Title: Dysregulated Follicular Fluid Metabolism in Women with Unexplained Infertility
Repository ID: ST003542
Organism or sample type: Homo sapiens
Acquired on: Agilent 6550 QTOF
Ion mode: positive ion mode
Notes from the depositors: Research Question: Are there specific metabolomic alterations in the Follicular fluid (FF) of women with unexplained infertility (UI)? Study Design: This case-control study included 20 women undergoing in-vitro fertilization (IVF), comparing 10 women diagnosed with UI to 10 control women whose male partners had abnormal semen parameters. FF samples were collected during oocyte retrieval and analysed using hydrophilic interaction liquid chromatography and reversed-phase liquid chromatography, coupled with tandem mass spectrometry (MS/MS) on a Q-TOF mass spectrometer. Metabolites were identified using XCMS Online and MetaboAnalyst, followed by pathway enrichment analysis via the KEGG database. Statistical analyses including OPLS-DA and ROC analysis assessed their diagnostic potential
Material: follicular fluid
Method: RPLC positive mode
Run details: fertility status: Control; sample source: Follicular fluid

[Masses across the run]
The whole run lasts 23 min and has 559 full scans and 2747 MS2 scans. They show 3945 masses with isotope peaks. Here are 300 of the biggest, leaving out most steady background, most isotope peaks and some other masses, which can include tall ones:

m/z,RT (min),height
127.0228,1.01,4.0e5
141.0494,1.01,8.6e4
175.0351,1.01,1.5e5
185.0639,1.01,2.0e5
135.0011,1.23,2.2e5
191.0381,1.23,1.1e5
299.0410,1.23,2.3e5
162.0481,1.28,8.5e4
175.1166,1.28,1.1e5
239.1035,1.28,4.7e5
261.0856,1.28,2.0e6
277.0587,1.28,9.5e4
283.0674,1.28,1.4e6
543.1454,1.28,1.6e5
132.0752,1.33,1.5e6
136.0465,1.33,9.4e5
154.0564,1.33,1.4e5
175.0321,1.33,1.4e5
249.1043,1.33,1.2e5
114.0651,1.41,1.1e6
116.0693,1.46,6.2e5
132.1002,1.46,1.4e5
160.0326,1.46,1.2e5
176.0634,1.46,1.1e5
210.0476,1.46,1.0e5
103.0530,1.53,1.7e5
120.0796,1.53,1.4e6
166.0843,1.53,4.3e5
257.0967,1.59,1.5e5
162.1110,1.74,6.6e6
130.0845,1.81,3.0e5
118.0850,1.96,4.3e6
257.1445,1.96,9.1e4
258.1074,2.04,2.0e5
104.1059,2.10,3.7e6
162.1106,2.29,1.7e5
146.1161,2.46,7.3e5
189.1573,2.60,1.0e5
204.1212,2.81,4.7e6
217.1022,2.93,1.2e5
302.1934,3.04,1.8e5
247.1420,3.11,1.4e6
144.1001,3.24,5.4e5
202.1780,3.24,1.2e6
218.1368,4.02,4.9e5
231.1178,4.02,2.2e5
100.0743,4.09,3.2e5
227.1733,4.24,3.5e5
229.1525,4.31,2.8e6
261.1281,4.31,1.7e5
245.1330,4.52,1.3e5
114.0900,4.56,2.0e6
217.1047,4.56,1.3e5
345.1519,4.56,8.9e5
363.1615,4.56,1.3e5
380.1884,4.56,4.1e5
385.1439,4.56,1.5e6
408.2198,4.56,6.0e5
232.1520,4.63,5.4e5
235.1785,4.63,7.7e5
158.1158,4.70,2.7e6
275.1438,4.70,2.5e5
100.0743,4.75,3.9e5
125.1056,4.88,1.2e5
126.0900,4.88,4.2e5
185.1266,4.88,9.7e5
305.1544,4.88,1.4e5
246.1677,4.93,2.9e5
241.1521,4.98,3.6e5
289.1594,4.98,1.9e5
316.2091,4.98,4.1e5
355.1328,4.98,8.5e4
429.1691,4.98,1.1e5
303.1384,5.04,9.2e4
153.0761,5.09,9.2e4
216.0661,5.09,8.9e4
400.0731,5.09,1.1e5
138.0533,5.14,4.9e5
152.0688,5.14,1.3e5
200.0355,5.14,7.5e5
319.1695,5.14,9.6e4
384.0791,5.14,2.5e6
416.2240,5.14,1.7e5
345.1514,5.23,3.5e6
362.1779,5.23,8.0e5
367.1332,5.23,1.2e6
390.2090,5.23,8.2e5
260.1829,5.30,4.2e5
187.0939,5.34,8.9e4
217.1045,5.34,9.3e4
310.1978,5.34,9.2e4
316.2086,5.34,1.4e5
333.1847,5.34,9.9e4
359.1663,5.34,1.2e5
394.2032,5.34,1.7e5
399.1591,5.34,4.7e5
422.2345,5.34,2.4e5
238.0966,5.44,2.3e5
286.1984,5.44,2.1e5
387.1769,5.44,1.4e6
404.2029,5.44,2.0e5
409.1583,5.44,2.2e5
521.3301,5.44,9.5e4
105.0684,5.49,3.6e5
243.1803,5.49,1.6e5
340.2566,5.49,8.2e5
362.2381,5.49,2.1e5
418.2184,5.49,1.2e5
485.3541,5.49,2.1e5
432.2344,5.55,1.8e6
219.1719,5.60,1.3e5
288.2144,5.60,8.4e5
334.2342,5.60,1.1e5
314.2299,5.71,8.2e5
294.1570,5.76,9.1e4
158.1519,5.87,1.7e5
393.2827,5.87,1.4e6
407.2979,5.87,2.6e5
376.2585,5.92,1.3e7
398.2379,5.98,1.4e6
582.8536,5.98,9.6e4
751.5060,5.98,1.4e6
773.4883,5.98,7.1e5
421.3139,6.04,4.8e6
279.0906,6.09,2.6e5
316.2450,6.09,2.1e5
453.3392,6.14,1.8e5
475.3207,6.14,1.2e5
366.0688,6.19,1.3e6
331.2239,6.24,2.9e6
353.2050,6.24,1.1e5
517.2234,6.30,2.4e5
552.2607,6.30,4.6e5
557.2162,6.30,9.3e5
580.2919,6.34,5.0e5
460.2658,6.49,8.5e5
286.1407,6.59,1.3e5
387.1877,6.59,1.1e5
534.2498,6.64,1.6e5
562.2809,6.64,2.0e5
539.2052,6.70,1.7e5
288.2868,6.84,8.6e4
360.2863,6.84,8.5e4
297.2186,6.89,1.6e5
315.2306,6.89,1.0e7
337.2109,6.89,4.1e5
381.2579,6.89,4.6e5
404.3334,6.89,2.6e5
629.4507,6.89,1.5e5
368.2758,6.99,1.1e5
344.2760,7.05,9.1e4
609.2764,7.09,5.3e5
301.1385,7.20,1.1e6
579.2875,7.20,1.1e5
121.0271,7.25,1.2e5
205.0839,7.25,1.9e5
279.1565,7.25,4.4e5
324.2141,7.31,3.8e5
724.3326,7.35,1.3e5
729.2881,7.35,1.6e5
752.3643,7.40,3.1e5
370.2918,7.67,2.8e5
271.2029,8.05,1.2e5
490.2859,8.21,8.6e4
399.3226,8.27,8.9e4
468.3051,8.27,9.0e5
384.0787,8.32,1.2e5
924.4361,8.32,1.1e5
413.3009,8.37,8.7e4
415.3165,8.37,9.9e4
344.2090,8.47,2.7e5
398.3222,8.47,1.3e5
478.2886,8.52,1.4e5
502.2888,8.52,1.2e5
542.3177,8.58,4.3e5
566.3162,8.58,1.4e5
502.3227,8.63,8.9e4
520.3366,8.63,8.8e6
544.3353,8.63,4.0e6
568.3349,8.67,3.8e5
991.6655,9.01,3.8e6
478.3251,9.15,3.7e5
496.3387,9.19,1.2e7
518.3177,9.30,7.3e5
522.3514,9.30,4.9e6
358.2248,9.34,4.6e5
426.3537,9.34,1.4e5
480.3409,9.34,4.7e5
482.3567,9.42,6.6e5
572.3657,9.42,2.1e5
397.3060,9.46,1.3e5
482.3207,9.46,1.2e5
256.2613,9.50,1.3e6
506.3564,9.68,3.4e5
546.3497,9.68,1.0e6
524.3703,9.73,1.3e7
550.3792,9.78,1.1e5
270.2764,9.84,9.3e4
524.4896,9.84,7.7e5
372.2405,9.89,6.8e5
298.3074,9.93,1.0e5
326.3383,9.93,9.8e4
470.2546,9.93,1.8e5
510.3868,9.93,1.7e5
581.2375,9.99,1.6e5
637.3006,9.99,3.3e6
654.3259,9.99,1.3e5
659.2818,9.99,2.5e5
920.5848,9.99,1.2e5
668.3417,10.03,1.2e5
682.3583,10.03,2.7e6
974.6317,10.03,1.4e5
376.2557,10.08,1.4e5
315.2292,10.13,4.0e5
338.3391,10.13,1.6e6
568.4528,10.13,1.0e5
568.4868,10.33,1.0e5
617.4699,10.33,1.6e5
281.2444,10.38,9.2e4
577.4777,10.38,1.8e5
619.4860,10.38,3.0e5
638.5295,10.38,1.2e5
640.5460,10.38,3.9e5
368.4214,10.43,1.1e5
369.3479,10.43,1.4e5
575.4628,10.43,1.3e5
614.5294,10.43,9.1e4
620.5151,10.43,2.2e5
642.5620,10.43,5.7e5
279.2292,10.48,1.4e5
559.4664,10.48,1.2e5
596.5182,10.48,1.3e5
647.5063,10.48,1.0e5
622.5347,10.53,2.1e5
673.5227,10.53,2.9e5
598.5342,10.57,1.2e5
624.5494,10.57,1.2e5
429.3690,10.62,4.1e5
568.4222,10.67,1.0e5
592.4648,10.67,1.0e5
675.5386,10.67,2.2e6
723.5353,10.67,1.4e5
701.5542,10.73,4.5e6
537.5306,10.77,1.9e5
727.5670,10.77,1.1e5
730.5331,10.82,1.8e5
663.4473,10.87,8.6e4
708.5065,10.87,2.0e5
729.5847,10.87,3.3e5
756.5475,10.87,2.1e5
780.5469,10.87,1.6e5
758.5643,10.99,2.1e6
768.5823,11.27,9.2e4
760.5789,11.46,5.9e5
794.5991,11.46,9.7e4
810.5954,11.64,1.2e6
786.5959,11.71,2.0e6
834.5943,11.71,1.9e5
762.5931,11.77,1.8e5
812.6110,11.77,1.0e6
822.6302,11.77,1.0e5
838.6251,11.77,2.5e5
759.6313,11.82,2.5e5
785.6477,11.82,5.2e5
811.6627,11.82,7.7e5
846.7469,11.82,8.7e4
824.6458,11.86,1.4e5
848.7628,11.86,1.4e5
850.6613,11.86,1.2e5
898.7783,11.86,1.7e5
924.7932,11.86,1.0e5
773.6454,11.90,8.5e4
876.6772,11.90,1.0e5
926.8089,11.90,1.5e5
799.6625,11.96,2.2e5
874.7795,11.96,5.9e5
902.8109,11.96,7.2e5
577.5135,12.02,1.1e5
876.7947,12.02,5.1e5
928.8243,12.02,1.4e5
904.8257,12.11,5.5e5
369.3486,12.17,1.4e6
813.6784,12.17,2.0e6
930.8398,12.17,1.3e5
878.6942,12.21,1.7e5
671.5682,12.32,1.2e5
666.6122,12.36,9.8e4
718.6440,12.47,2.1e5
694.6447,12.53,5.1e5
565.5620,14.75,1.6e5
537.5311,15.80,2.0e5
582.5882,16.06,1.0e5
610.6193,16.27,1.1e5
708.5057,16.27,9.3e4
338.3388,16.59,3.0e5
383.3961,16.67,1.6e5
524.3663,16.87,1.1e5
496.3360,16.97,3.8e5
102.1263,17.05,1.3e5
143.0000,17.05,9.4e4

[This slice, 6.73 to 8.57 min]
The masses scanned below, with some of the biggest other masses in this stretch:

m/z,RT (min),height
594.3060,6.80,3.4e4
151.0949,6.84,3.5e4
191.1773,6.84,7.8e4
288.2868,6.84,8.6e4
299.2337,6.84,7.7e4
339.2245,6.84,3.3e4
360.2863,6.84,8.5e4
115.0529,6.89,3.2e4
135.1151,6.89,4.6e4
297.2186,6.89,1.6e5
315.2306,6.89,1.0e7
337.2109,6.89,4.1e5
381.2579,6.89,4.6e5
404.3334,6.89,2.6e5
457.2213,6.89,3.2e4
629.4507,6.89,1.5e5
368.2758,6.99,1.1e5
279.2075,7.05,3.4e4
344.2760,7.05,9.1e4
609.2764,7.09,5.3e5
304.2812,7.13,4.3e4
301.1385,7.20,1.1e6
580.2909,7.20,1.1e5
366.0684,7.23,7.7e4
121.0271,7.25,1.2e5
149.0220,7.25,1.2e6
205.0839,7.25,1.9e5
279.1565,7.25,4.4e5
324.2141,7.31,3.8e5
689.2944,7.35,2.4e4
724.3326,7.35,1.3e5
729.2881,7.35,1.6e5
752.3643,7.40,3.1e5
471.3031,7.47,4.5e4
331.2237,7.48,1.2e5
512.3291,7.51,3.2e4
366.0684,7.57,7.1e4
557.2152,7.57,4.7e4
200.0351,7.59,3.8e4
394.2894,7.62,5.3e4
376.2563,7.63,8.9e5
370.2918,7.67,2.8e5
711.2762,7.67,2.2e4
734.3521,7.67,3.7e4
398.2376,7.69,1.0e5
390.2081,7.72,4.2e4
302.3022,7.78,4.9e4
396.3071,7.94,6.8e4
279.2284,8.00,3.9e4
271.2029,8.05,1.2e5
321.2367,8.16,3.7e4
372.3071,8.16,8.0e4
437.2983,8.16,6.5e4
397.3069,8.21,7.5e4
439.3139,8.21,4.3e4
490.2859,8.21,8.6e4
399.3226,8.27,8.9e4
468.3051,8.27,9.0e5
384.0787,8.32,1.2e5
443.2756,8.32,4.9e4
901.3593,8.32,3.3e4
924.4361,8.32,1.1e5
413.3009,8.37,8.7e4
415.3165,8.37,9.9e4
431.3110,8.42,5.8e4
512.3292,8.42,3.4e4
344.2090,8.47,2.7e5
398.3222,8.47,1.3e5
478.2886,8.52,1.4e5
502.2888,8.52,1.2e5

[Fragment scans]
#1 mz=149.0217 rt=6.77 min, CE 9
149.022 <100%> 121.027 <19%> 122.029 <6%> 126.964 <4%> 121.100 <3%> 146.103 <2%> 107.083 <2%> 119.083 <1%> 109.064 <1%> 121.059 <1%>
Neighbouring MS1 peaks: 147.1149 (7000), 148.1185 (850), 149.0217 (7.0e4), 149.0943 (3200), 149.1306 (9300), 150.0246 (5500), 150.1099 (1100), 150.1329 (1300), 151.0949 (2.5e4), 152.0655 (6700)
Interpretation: Neutral losses: CO to 121.027. The ion is C8H5O3+. This scan alone may not settle the call.

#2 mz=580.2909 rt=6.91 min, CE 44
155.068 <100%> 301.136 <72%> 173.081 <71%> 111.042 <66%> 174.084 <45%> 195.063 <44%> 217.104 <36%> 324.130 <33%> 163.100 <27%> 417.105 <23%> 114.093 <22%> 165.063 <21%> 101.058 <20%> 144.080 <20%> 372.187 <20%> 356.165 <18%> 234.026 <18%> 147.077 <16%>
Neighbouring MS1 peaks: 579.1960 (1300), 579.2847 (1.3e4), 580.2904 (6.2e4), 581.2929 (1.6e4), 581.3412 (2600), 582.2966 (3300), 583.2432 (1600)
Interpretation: Best ion formula, uncertain: C26H46NO13+.

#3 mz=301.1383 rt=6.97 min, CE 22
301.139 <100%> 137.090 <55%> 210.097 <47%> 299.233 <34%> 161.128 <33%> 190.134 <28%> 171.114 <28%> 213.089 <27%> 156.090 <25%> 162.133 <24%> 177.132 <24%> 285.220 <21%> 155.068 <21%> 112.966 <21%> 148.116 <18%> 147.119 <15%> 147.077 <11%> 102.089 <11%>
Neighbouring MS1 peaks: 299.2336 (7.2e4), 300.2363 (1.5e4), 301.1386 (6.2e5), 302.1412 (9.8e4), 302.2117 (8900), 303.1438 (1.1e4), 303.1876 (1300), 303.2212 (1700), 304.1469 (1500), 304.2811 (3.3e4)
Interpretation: Best ion formula, uncertain: C16H22NaO4+. This scan alone may not settle the call.

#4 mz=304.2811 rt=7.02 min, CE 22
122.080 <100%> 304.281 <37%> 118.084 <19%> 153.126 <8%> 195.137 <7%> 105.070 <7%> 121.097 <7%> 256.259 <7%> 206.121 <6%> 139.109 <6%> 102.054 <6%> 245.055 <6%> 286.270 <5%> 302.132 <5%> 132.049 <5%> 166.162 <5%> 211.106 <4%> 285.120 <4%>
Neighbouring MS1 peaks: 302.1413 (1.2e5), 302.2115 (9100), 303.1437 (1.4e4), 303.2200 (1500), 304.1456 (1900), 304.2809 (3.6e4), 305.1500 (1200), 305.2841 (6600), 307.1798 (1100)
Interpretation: Best ion formula, uncertain: C17H38NO3+.

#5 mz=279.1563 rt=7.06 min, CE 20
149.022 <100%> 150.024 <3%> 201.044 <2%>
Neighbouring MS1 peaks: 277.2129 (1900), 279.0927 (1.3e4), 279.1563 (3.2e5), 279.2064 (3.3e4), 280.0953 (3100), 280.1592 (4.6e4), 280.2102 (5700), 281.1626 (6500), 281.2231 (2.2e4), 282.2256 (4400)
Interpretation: Comes out with scan 3, and the two masses fit one molecule, C16H22O4, as [M+Na]+ there and [M+H]+ here. That would make the ion C16H23O4+.
Structure candidates for C16H22O4 [M+H]+, most likely first:
  Dibutyl phthalate, CCCCOC(=O)c1ccccc1C(=O)OCCCC: 0.37
  Diisobutyl phthalate, CC(C)COC(=O)c1ccccc1C(=O)OCC(C)C: 0.03
  none of these: 0.60

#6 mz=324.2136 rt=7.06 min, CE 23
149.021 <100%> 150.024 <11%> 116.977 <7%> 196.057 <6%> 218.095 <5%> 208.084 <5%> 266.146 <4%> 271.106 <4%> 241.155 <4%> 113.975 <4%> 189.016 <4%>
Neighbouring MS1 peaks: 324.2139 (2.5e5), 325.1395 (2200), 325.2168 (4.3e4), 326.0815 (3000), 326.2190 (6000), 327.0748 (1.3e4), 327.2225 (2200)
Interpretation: Best ion formula, uncertain: C18H30NO4+. Likely class: Benzene and substituted derivatives.

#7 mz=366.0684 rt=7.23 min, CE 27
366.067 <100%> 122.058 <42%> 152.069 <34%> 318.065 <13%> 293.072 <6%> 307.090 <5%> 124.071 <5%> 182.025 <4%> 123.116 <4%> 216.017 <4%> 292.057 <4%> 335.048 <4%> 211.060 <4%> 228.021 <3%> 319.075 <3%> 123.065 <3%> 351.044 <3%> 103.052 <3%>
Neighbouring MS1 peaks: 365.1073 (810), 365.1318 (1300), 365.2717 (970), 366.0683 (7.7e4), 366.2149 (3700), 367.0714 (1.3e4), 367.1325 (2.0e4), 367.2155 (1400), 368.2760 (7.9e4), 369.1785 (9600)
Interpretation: The ion is C16H14F2N3O3S+. Likely class: Benzimidazoles.

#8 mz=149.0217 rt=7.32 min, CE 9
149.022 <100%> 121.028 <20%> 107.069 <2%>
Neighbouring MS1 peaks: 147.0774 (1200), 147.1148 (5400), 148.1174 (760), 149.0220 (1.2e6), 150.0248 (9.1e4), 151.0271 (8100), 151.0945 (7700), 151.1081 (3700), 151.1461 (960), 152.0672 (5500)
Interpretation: The ion is C8H5O3+. Possibly formed in the source.

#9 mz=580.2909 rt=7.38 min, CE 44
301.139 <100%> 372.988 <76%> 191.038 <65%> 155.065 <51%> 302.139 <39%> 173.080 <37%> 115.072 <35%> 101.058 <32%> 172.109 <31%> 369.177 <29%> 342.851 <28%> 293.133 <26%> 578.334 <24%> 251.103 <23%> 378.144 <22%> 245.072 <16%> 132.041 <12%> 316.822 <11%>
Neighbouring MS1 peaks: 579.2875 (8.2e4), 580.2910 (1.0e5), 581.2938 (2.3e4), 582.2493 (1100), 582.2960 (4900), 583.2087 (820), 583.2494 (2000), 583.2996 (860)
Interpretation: Best ion formula, uncertain: C32H44NaO8+. The selected precursor is its M+1 isotope peak.

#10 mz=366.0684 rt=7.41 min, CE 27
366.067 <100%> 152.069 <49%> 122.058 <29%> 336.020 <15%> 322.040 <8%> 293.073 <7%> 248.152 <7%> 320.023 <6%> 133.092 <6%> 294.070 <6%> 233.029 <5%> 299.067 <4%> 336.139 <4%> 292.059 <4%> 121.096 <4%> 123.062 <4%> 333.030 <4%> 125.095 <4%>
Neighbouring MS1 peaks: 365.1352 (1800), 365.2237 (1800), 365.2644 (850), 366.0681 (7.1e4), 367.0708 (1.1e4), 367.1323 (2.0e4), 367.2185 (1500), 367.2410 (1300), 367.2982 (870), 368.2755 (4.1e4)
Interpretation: The ion is C16H14F2N3O3S+. Likely class: Benzimidazoles. This scan alone may not settle the call.

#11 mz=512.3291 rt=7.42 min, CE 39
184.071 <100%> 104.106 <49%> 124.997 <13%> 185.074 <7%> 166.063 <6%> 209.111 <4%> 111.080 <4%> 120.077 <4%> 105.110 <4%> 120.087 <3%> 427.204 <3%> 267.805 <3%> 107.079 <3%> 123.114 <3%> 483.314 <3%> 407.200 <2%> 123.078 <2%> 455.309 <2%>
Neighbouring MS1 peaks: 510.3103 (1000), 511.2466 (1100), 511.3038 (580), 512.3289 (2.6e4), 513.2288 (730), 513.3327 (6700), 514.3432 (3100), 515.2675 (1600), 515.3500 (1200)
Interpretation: Tentatively the lipid LPC 16:0;O (C24H50NO8P, [M+H]+). This scan alone may not settle the call.

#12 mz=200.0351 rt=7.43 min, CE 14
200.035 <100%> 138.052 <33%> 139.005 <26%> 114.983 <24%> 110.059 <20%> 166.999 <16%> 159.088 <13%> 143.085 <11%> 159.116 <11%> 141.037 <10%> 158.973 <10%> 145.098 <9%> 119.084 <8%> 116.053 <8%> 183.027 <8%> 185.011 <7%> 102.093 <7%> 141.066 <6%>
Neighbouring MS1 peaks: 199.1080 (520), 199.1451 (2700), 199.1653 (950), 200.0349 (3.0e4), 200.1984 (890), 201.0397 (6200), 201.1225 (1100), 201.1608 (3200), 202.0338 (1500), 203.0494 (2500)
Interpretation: Best ion formula, uncertain: C8H10NO3S+. This spectrum alone may not be enough to confirm it.

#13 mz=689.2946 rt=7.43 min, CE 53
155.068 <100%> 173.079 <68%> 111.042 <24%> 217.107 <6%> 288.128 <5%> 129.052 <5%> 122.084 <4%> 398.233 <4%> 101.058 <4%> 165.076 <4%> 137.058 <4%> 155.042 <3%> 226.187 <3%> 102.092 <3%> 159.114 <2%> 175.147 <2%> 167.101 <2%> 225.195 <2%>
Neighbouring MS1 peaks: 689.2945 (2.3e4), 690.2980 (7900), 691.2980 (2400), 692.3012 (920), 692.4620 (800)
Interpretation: Peaks explained: 173.079 C8H13O4+, 155.068 C8H11O3+, 111.042 C6H7O2+. Best ion formula, uncertain: C32H49O16+.

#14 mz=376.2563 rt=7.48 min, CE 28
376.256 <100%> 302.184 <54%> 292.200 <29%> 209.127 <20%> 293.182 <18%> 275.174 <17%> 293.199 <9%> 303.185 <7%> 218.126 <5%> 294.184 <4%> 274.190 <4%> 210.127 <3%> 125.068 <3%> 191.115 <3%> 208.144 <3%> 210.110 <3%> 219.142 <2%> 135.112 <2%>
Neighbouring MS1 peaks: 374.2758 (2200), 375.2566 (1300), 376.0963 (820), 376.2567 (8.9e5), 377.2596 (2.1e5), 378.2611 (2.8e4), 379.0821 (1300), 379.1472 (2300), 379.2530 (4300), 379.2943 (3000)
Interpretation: [M+H]+ of C21H33N3O3; best candidate, uncertain: CC(C)(C)C(=O)Nc1cc(NC(=O)C(C)(C)C)cc(NC(=O)C(C)(C)C)c1. Likely class: Benzene and substituted derivatives.
Structure candidates for C21H33N3O3 [M+H]+, most likely first:
  CC(C)(C)C(=O)Nc1cc(NC(=O)C(C)(C)C)cc(NC(=O)C(C)(C)C)c1: 0.50
  none of these: 0.50

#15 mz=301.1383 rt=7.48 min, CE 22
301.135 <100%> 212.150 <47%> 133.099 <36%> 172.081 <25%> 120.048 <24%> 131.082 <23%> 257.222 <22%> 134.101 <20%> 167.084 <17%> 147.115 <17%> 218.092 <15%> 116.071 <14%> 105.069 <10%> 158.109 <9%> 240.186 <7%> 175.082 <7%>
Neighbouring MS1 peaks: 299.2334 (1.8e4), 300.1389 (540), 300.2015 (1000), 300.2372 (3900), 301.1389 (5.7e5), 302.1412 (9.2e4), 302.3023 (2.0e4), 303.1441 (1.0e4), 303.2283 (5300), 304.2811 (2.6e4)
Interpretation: This mass peaks at the same time as that of scan 5, and the two masses fit one molecule, C16H22O4, as [M+H]+ there and [M+Na]+ here. From this scan alone: Low-mass fragments fit 147.115 C11H15+, 133.099 C10H13+, 105.069 C8H9+. No formula scored well. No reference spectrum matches.

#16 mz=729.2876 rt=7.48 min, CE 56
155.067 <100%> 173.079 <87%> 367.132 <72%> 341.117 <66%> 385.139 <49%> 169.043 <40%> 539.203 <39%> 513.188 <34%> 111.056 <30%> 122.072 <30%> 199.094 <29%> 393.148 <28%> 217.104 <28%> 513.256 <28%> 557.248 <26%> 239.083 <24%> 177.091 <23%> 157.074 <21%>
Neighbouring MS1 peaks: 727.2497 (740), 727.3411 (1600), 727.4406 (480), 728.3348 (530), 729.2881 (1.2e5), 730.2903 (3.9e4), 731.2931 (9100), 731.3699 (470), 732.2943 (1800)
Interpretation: Low-mass fragments fit 157.074 C10H9N2+. No formula scored well. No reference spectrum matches.

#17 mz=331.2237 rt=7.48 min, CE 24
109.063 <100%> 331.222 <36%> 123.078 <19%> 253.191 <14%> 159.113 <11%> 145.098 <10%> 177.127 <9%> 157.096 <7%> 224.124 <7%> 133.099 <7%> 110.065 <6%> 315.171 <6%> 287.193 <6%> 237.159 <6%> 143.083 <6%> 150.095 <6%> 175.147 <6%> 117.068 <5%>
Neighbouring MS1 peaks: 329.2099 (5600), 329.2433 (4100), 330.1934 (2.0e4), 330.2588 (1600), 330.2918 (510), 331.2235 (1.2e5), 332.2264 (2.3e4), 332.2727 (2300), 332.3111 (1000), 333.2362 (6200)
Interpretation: [M+H]+ of C21H30O3; best candidate, uncertain: hydroxyprogesterone, CC(=O)C1(O)CCC2C3CCC4=CC(=O)CCC4(C)C3CCC21C. Likely class: Steroids and steroid derivatives. This scan alone may not settle the call.
Structure candidates for C21H30O3 [M+H]+, most likely first:
  hydroxyprogesterone, CC(=O)C1(O)CCC2C3CCC4=CC(=O)CCC4(C)C3CCC21C: 0.53
  16alpha-hydroxyprogesterone, CC(=O)C1C(O)CC2C3CCC4=CC(=O)CCC4(C)C3CCC21C: 0.10
  CC(=O)C1CCC2(O)C3CCC4=CC(=O)CCC4(C)C3CCC12C: 0.05
  CC(=O)C1(O)CC(C)C2C3CCC4=CC(=O)CCC4C3CCC21C: 0.04
  15beta-Hydroxyprogesterone, CC(=O)C1CC(O)C2C3CCC4=CC(=O)CCC4(C)C3CCC12C: 0.03
  none of these: 0.25

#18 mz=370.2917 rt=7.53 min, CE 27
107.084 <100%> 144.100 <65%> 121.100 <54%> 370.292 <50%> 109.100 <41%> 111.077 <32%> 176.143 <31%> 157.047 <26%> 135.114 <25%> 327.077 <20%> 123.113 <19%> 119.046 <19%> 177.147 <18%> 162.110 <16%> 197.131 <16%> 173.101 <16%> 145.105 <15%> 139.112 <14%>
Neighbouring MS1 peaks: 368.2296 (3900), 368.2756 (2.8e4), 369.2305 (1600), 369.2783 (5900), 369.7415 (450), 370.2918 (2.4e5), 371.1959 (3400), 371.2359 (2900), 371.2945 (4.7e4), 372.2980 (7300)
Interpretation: Assigned product ions: 157.047 C7H9O4+, 144.100 C7H14NO2+, 135.114 C10H15+, 121.100 C9H13+, 109.100 C8H13+, 107.084 C8H11+. The ion is C21H40NO4+.

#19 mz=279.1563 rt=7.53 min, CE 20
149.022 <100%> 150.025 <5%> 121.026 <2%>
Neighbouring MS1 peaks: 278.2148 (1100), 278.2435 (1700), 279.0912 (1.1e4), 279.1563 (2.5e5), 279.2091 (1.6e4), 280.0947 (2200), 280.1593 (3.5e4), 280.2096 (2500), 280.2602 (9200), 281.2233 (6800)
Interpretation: This mass peaks at the same time as that of scan 3, and together they fit one molecule, C16H22O4, as [M+Na]+ there and [M+H]+ here. [M+H]+ of C16H22O4; a weak lead is Dibutyl phthalate, CCCCOC(=O)c1ccccc1C(=O)OCCCC or something close to it. Likely class: Benzene and substituted derivatives.

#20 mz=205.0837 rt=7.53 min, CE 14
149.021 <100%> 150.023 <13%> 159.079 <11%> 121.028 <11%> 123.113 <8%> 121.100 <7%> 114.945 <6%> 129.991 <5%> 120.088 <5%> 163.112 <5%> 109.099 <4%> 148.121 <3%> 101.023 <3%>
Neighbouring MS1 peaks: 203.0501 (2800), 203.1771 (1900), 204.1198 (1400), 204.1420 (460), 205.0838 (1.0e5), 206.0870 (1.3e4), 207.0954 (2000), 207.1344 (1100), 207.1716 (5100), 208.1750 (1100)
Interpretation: Neutral losses: CH2O2 to 159.079, C4H8 to 149.021. [M+H-H2O]+ of C12H14O4, probably Monobutyl phthalate, CCCCOC(=O)c1ccccc1C(=O)O. Likely class: Benzene and substituted derivatives. This scan alone may not settle the call.
Structure candidates for C12H14O4 [M+H-H2O]+, most likely first:
  Monobutyl phthalate, CCCCOC(=O)c1ccccc1C(=O)O: 0.76
  none of these: 0.24

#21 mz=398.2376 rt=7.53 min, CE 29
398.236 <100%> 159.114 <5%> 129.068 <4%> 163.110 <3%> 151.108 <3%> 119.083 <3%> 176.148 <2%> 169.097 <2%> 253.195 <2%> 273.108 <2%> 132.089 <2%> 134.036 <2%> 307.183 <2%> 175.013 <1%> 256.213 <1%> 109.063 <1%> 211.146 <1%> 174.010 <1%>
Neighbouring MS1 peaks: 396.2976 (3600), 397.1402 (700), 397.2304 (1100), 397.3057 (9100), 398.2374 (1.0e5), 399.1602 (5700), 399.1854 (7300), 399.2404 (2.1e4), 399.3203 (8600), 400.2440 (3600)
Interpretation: Best ion formula, uncertain: C21H33N3NaO3+. Another ion of the same compound would help confirm this.

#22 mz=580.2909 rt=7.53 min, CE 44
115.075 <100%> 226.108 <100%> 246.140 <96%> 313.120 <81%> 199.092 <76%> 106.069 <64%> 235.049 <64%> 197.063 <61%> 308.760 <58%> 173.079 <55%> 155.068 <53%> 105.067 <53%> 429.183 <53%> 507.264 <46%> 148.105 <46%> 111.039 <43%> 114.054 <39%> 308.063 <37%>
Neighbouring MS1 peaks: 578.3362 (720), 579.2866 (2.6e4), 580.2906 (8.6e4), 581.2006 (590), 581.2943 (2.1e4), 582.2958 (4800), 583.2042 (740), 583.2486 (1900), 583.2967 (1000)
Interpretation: Best ion formula, uncertain: C32H44NaO8+. The selected precursor is its M+1 isotope peak.

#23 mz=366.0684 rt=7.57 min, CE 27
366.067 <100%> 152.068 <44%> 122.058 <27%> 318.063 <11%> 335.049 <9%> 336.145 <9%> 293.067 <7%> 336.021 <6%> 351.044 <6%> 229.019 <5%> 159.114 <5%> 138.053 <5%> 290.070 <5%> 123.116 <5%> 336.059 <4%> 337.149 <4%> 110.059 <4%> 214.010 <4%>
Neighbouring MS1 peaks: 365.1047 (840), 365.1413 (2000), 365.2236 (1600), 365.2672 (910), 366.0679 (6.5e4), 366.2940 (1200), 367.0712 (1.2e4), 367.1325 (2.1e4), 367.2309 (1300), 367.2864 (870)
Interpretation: The ion is C16H14F2N3O3S+. Likely class: Benzimidazoles. This scan alone may not settle the call.

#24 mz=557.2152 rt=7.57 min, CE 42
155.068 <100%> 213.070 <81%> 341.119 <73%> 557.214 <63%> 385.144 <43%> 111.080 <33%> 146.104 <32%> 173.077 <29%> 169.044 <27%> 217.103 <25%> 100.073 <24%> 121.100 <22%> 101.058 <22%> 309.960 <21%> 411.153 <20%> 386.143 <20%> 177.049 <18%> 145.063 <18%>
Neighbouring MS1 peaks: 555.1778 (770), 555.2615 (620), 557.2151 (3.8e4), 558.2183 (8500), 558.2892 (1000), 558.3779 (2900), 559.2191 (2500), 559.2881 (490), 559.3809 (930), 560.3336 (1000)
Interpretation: Low-mass fragments fit 121.100 C9H13+, 111.080 C7H11O+. Candidate ion formulas, none certain: C24H38N4O7PS+ 0.12. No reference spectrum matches.

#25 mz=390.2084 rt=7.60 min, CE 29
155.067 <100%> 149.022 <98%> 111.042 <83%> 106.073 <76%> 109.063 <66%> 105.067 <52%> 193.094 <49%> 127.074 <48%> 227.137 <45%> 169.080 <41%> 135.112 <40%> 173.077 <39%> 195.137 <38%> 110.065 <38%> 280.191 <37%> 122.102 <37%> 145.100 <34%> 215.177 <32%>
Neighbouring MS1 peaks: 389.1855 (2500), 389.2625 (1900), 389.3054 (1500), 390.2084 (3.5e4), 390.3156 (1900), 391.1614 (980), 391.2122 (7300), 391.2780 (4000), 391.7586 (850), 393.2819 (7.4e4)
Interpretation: Best ion formula, uncertain: C18H32NO8+. This spectrum alone may not be enough to confirm it. Some main peaks are unassigned, so the spectrum may be mixed.

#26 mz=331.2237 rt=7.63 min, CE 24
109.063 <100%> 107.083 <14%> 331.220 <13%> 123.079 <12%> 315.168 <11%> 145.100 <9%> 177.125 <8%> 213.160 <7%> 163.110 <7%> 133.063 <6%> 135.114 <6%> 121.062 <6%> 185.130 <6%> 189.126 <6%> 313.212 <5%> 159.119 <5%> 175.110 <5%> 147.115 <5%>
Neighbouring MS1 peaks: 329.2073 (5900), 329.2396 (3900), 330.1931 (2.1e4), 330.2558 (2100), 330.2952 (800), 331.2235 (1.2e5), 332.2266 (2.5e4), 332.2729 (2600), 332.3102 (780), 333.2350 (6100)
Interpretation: The ion is C21H31O3+. Likely class: Steroids and steroid derivatives.

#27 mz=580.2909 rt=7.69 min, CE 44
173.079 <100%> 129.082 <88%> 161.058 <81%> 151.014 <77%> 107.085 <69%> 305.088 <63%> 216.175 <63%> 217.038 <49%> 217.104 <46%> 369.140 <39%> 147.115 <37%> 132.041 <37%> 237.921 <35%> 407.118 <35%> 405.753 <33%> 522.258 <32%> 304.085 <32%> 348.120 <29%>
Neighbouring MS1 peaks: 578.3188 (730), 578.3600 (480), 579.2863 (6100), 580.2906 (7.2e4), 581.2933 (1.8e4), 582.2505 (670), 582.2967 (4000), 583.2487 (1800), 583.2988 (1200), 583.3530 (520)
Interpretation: Low-mass fragments fit 147.115 C11H15+, 107.085 C8H11+. No formula scored well. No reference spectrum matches.

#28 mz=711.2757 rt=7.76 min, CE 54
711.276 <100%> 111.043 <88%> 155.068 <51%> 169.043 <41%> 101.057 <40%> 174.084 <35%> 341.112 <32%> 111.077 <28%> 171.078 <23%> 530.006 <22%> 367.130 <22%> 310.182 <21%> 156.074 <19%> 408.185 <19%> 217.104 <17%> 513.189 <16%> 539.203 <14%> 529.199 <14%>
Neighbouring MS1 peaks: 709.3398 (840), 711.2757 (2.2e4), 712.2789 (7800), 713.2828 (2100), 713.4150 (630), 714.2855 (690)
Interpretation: Low-mass fragments fit 111.043 C6H7O2+. Candidate ion formulas, none certain: C40H40N4NaO7+ 0.10. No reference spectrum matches.

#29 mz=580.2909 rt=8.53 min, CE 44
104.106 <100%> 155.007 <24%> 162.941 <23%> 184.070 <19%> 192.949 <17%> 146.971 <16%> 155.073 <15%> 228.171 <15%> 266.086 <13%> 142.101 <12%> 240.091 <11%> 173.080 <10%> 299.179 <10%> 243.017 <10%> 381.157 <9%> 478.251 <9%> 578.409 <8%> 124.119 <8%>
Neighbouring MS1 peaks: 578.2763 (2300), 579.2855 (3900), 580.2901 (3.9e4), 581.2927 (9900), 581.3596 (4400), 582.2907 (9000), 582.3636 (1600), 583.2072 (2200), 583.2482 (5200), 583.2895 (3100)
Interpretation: Low-mass fragments fit 104.106 C5H14NO+. Often a marker: 104.106 (choline); isomers are possible. No formula scored well. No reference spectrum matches.

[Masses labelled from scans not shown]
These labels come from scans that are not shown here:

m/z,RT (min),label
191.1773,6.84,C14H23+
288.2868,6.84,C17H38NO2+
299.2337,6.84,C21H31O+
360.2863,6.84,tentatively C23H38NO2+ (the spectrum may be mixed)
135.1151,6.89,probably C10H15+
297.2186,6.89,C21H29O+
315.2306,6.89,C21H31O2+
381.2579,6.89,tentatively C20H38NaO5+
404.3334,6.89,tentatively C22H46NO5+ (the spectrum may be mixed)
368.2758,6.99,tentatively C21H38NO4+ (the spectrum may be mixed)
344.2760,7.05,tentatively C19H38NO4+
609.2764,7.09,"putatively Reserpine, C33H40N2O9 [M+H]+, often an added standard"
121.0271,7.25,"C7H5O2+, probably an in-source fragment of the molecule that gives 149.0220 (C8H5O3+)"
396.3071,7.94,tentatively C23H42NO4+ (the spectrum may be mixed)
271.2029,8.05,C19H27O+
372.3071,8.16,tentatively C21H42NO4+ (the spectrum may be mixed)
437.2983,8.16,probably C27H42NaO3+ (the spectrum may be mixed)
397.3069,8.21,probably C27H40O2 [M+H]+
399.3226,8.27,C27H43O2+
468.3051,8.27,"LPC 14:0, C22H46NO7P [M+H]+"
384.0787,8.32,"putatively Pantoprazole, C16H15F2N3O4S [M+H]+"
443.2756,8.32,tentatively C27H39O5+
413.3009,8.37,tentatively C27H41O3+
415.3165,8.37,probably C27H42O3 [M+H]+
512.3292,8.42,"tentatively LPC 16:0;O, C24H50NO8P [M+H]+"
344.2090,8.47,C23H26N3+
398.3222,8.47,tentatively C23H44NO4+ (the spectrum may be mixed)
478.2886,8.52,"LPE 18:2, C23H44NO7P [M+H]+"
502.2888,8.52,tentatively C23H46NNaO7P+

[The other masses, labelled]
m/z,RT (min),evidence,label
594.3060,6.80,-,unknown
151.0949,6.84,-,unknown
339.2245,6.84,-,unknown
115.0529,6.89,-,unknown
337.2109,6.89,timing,probably [M+Na]+ of the molecule that gives 315.2306 (C21H30O2)
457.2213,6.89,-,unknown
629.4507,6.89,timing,probably [2M+H]+ of the molecule that gives 315.2306 (C21H30O2)
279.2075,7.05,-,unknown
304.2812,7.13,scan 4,tentatively C17H38NO3+
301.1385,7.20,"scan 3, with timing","probably [M+Na]+ of the molecule that gives 279.1565 (tentatively Dibutyl phthalate or an isomer), usually a lab contaminant"
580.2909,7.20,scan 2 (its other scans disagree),tentatively C26H46NO13+
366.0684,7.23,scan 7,C16H14F2N3O3S+
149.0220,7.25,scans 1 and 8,probably C8H5O3+
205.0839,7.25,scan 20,"likely Monobutyl phthalate, C12H14O4 [M+H-H2O]+, usually a lab contaminant"
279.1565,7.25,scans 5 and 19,"tentatively Dibutyl phthalate or an isomer, C16H22O4 [M+H]+, usually a lab contaminant"
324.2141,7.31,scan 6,tentatively C18H30NO4+
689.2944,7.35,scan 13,tentatively C32H49O16+
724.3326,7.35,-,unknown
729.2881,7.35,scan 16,unknown
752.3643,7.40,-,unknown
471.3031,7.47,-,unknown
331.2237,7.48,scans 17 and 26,"tentatively hydroxyprogesterone, C21H30O3 [M+H]+"
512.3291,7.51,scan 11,"tentatively LPC 16:0;O, C24H50NO8P [M+H]+"
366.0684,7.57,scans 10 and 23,probably C16H14F2N3O3S+
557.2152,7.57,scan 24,unknown
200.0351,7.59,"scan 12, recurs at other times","tentatively C8H10NO3S+ (perhaps background, or a peak's tail)"
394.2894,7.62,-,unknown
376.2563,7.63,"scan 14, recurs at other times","tentatively CC(C)(C)C(=O)Nc1cc(NC(=O)C(C)(C)C)cc(NC(=O)C(C)(C)C)c1, C21H33N3O3 [M+H]+, usually a lab contaminant (perhaps background, or a peak's tail)"
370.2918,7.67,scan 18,C21H40NO4+
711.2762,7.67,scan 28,unknown
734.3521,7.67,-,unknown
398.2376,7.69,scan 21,tentatively C21H33N3NaO3+
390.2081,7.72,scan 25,tentatively C18H32NO8+ (the spectrum may be mixed)
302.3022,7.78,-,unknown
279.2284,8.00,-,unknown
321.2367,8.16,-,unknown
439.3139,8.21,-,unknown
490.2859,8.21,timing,probably [M+Na]+ of the molecule that gives 468.3051 (LPC 14:0)
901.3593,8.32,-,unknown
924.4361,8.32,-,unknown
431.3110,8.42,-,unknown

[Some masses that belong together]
- At 6.89 min, 3 masses probably come from one molecule, C21H30O2: 315.2306 [M+H]+, 337.2109 [M+Na]+ and 629.4507 [2M+H]+.
- At 7.25 min, 2 masses probably come from one molecule, tentatively Dibutyl phthalate or an isomer (C16H22O4), usually a lab contaminant: 279.1565 [M+H]+ and 301.1385 [M+Na]+.
- At 8.27 min, 2 masses probably come from one molecule, LPC 14:0 (C22H46NO7P): 468.3051 [M+H]+ and 490.2859 [M+Na]+.